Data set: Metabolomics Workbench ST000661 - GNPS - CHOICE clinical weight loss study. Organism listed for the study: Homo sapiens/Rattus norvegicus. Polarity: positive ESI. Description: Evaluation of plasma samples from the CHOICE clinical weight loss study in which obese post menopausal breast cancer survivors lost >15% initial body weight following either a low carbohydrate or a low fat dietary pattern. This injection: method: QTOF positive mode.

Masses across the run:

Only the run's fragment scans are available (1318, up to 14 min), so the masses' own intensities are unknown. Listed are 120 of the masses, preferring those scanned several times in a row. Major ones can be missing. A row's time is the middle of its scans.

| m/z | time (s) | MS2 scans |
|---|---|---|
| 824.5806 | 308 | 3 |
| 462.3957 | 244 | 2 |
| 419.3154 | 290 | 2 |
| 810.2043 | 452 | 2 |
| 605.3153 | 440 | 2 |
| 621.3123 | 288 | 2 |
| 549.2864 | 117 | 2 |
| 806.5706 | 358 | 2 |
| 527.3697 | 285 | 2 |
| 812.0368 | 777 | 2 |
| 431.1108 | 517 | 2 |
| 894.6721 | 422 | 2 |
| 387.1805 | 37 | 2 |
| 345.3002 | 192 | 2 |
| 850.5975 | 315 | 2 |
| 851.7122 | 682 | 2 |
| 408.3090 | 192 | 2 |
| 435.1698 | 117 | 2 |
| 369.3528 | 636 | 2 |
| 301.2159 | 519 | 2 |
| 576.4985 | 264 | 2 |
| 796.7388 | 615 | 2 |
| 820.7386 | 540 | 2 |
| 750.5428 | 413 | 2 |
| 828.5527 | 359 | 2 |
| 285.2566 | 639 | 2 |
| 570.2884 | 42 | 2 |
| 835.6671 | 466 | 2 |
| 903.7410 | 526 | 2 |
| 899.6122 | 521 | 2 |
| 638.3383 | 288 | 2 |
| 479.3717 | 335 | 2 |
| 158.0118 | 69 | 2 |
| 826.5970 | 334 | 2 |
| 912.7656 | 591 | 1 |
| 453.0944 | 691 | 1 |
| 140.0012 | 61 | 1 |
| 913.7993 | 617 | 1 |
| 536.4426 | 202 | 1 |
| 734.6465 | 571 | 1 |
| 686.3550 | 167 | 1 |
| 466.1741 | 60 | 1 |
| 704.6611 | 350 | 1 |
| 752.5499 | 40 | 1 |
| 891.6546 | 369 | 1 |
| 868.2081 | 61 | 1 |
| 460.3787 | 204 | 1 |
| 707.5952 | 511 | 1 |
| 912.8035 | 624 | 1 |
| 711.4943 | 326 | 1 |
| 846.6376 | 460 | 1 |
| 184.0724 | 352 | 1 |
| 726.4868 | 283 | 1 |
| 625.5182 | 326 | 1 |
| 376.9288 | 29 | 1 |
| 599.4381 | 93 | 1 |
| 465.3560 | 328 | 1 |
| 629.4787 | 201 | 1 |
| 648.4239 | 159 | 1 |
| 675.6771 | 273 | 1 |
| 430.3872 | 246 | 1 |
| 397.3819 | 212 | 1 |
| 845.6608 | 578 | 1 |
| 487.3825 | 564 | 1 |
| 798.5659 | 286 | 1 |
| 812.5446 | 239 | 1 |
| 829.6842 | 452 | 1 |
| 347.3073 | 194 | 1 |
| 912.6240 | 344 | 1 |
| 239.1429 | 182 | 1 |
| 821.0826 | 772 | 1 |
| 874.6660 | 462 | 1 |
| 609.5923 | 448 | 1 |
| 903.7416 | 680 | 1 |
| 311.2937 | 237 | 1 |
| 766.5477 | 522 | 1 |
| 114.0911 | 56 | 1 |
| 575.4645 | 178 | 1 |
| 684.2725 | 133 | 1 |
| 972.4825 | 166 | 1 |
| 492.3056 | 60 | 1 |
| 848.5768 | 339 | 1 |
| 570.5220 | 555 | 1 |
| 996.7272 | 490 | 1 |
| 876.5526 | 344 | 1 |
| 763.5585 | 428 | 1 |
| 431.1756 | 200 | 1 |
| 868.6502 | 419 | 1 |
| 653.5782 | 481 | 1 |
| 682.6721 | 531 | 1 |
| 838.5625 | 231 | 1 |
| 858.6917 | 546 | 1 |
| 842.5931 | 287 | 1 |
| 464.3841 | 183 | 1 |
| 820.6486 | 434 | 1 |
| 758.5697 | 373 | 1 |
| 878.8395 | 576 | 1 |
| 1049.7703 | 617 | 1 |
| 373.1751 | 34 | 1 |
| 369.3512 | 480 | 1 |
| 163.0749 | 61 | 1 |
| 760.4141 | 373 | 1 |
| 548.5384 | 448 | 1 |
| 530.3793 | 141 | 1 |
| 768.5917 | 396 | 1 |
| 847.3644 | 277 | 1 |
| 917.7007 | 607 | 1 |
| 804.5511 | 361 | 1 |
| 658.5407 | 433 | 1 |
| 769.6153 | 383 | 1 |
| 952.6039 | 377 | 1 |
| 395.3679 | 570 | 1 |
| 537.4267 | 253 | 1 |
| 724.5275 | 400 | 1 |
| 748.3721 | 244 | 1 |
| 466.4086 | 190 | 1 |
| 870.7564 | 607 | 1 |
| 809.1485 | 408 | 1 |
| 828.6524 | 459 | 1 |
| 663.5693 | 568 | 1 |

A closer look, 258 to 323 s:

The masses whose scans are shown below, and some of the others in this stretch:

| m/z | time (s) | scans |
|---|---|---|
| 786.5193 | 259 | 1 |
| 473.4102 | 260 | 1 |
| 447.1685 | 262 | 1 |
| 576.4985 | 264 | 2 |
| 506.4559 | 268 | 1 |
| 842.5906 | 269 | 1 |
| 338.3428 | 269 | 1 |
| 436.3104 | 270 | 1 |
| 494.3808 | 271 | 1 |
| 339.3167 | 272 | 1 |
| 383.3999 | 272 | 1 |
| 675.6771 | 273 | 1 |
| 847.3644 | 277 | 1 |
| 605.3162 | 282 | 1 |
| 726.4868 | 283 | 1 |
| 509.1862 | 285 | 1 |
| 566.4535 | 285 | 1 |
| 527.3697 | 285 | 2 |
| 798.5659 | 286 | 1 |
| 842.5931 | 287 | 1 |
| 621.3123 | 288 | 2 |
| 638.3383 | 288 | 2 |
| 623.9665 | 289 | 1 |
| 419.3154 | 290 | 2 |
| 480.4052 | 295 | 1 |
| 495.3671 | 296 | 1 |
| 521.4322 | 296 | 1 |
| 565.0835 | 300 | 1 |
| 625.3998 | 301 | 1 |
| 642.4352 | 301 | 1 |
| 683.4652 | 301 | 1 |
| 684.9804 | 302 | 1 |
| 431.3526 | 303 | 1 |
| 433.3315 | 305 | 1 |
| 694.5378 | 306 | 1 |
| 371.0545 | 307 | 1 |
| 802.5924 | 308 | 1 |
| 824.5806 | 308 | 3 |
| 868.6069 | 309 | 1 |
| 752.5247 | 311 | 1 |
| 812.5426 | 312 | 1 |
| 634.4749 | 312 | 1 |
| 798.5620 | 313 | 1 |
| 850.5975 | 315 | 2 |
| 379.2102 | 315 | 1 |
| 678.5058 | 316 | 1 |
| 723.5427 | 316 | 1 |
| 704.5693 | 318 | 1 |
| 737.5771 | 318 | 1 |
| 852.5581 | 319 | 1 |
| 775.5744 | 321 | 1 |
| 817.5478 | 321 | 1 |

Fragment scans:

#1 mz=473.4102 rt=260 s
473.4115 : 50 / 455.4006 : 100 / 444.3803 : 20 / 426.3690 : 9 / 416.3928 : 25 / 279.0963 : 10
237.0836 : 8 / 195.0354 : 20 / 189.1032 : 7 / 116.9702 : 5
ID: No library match. Candidate ion formulas, none certain: C30H53N2O2+, score 0.92. Top candidate: [M+H]+ of C30H52N2O2. Assuming C30H53N2O2+: assigned ions: 455.4006 C30H51N2O+, 189.1032 C11H13N2O+. Neutral losses: H2O to 455.4006.

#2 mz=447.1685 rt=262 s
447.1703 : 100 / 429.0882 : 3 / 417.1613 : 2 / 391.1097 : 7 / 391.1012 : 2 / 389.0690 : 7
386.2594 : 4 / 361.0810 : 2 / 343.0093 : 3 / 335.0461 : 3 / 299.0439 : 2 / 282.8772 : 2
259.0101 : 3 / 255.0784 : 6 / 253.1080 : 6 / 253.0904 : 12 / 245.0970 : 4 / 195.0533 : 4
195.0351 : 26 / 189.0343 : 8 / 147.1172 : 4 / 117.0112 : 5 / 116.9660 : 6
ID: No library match. Candidate ion formulas, none certain: C20H33O7P2+, score 0.08. Small ions: 147.1172 C11H15+.

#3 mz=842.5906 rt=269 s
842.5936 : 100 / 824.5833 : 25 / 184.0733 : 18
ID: Tentatively the lipid PC O-38:5;O3 (C46H84NO10P, [M+H]+). Confidence 0.59.
Peak formulas, by exact mass: m/z 184.0733 C5H15NO4P+; m/z 824.5833 C46H83NO9P+ (loss of H2O); m/z 842.5936 C46H85NO10P+ precursor

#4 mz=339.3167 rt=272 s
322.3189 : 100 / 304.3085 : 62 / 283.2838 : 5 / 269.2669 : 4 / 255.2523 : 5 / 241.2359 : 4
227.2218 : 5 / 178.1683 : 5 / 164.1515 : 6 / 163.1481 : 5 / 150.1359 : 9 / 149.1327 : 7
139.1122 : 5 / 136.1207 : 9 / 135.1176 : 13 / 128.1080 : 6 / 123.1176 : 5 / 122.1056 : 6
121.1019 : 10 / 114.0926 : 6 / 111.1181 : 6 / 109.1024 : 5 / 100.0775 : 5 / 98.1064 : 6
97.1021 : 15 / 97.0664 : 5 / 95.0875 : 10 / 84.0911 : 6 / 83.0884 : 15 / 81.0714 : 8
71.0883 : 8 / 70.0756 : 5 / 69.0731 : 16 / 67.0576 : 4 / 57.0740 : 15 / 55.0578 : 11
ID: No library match. No confident formula. Small ions: 139.1122 C9H15O+, 135.1176 C10H15+, 128.1080 C7H14NO+, 121.1019 C9H13+, 97.1021 C7H13+.

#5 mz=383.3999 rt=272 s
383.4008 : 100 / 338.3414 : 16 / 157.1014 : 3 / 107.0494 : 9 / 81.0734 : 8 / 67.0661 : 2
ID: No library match. No confident formula. Neutral losses: C2H7N to 338.3414. Small ions: 157.1014 C12H13+.

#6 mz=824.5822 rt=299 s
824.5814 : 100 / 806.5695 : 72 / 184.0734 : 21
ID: Ion formula probably C46H83NO9P+. Confidence 0.59.
Peak formulas, by exact mass: m/z 184.0734 C5H15NO4P+; m/z 806.5695 C46H81NO8P+ (loss of H2O); m/z 824.5814 C46H83NO9P+ precursor

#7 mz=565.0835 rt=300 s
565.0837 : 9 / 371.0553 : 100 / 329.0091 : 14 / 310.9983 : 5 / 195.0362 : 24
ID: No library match. Candidate ion formulas, none certain: C16H27N2O16P2+, score 0.35.

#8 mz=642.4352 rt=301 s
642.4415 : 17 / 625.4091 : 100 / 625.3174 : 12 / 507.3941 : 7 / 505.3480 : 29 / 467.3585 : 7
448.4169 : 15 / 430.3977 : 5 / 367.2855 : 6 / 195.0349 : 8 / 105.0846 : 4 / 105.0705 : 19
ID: Ion formula probably C38H60NO7+. Confidence 0.51.
Peak formulas, by exact mass: m/z 105.0705 C8H9+; m/z 367.2855 C22H39O4+; m/z 448.4169 C29H54NO2+; m/z 625.4091 C38H57O7+ (loss of NH3); m/z 642.4415 C38H60NO7+ precursor
Ranked candidates for C38H56O7 [M+NH4]+: CCCCCCCCCCCCCCCC(=O)OCC(O)C1OC(c2ccc(C)cc2)OC2COC(c3ccc(C)cc3)OC21 (in silico) 0.10; none of these 0.90

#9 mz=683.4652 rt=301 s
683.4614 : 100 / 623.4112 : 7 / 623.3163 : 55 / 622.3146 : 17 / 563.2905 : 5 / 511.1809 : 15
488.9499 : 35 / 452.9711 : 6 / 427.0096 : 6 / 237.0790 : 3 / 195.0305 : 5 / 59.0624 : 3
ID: Ion formula probably C38H68O8P+. Another ion of the same compound would help confirm this.

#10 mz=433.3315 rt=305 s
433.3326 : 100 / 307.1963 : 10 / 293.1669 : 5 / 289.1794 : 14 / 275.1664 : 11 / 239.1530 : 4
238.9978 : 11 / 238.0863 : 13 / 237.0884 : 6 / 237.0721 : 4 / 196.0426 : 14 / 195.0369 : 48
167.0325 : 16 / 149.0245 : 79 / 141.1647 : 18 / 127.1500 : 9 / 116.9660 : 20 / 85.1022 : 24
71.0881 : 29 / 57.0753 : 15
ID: The ion is C27H45O4+. A better scan would help confirm this.

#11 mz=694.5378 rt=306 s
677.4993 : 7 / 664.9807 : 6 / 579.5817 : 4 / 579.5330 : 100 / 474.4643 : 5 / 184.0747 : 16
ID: Ion formula probably C37H77NO8P+.

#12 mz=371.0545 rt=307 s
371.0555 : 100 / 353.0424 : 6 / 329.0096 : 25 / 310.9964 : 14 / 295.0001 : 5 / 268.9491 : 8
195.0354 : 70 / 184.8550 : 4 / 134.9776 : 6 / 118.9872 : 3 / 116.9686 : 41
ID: Reads as metal adduct ion. Confidence 0.78.

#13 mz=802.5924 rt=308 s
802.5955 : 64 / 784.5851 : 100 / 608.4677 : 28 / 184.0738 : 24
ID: Probably PC 36:2;O, C44H84NO9P, as [M+H]+. A better scan would help confirm this. Confidence 0.71.
Peak formulas, by exact mass: m/z 184.0738 C5H15NO4P+; m/z 608.4677 C32H67NO7P+; m/z 784.5851 C44H83NO8P+ (loss of H2O); m/z 802.5955 C44H85NO9P+ precursor

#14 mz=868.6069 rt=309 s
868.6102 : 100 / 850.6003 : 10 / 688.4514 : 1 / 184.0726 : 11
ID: Probably PC 40:5;O2, C48H86NO10P, as [M+H]+. Confidence 0.78.
Peak formulas, by exact mass: m/z 184.0726 C5H15NO4P+; m/z 850.6003 C48H85NO9P+ (loss of H2O); m/z 868.6102 C48H87NO10P+ precursor

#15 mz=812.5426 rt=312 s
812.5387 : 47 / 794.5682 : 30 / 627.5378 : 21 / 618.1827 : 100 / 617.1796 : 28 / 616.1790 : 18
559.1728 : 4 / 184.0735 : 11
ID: Ion formula probably C42H80NNaO10P+. Another ion of the same compound would help confirm this.

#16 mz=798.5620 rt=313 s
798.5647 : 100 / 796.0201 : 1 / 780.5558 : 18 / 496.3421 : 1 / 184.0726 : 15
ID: Likely formula C44H80NO9P ([M+H]+, ion C44H81NO9P+). Confidence 0.82. Likely class: Glycerophospholipids.
Peak formulas, by exact mass: m/z 184.0726 C5H15NO4P+; m/z 496.3421 C24H51NO7P+; m/z 780.5558 C44H79NO8P+ (loss of H2O); m/z 798.5647 C44H81NO9P+ precursor

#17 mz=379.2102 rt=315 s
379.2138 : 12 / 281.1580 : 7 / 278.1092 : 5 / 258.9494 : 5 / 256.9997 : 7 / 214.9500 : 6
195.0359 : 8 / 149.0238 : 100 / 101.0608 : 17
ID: Ion formula probably C21H31O6+. Confidence 0.59. Likely class: Benzene and substituted derivatives.
Peak formulas, by exact mass: m/z 101.0608 C5H9O2+; m/z 149.0238 C8H5O3+; m/z 379.2138 C21H31O6+ precursor

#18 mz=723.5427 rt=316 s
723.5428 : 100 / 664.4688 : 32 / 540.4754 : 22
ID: Tentatively the lipid SM 34:2;O2 (C39H77N2O6P, [M+Na]+). Confidence 0.55.
Peak formulas, by exact mass: m/z 664.4688 C36H68NNaO6P+ (loss of C3H9N); m/z 723.5428 C39H77N2NaO6P+ precursor

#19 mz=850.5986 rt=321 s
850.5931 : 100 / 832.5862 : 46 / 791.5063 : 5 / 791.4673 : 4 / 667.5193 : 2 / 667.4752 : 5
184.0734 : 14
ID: Probably PC 40:6;O, C48H84NO9P, as [M+H]+. Confidence 0.84.
Peak formulas, by exact mass: m/z 184.0734 C5H15NO4P+; m/z 832.5862 C48H83NO8P+ (loss of H2O); m/z 850.5931 C48H85NO9P+ precursor

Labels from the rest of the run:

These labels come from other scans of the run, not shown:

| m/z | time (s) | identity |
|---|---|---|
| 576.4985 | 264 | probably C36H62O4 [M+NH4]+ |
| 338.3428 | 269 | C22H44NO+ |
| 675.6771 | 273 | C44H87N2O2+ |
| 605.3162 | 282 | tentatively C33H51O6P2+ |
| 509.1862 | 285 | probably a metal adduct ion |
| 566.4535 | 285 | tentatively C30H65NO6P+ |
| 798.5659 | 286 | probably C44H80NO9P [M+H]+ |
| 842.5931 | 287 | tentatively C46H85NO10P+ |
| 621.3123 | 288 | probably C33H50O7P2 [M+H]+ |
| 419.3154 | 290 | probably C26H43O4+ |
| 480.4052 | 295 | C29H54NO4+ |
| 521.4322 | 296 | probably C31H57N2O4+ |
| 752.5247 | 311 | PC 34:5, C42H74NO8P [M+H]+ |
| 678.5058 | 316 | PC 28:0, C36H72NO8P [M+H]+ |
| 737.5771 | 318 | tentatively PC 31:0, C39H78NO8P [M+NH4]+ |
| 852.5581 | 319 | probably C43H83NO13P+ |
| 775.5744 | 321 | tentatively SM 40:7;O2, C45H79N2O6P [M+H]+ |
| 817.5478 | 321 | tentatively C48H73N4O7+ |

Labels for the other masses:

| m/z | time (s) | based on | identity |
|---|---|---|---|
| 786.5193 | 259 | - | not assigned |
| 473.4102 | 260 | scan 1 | not assigned |
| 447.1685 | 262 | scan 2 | not assigned |
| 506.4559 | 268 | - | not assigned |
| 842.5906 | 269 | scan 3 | tentatively PC O-38:5;O3, C46H84NO10P [M+H]+ |
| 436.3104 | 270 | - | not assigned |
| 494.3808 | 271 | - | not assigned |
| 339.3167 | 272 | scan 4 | not assigned |
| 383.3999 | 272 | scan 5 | not assigned |
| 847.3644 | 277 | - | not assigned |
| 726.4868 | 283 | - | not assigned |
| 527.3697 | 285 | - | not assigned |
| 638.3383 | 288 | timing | probably [M+NH4]+ of the molecule that gives 621.3123 (C33H50O7P2) |
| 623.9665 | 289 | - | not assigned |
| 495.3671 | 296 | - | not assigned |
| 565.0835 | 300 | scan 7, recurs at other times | not assigned (perhaps background, or a peak's tail) |
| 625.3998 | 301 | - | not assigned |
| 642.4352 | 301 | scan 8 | tentatively C38H60NO7+ |
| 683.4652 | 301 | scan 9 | tentatively C38H68O8P+ |
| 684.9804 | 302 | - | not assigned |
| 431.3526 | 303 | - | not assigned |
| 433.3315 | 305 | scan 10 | probably C27H45O4+ |
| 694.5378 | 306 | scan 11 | tentatively C37H77NO8P+ |
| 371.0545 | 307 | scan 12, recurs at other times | probably a metal adduct ion (perhaps background, or a peak's tail) |
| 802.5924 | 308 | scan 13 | likely PC 36:2;O, C44H84NO9P [M+H]+ |
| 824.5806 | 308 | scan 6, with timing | tentatively C46H83NO9P+, though it may just be [M+Na]+ of the molecule that gives 802.5924 (likely PC 36:2;O) |
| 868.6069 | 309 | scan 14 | likely PC 40:5;O2, C48H86NO10P [M+H]+ |
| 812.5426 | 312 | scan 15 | tentatively C42H80NNaO10P+ |
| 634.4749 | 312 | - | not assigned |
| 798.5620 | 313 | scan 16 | probably C44H80NO9P [M+H]+ |
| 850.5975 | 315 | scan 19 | likely PC 40:6;O, C48H84NO9P [M+H]+ |
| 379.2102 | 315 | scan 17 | tentatively C21H31O6+ |
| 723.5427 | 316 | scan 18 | tentatively SM 34:2;O2, C39H77N2O6P [M+Na]+ |
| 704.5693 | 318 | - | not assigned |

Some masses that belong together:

- At 288 s, 2 masses probably come from one molecule, C33H50O7P2: 621.3123 [M+H]+ and 638.3383 [M+NH4]+.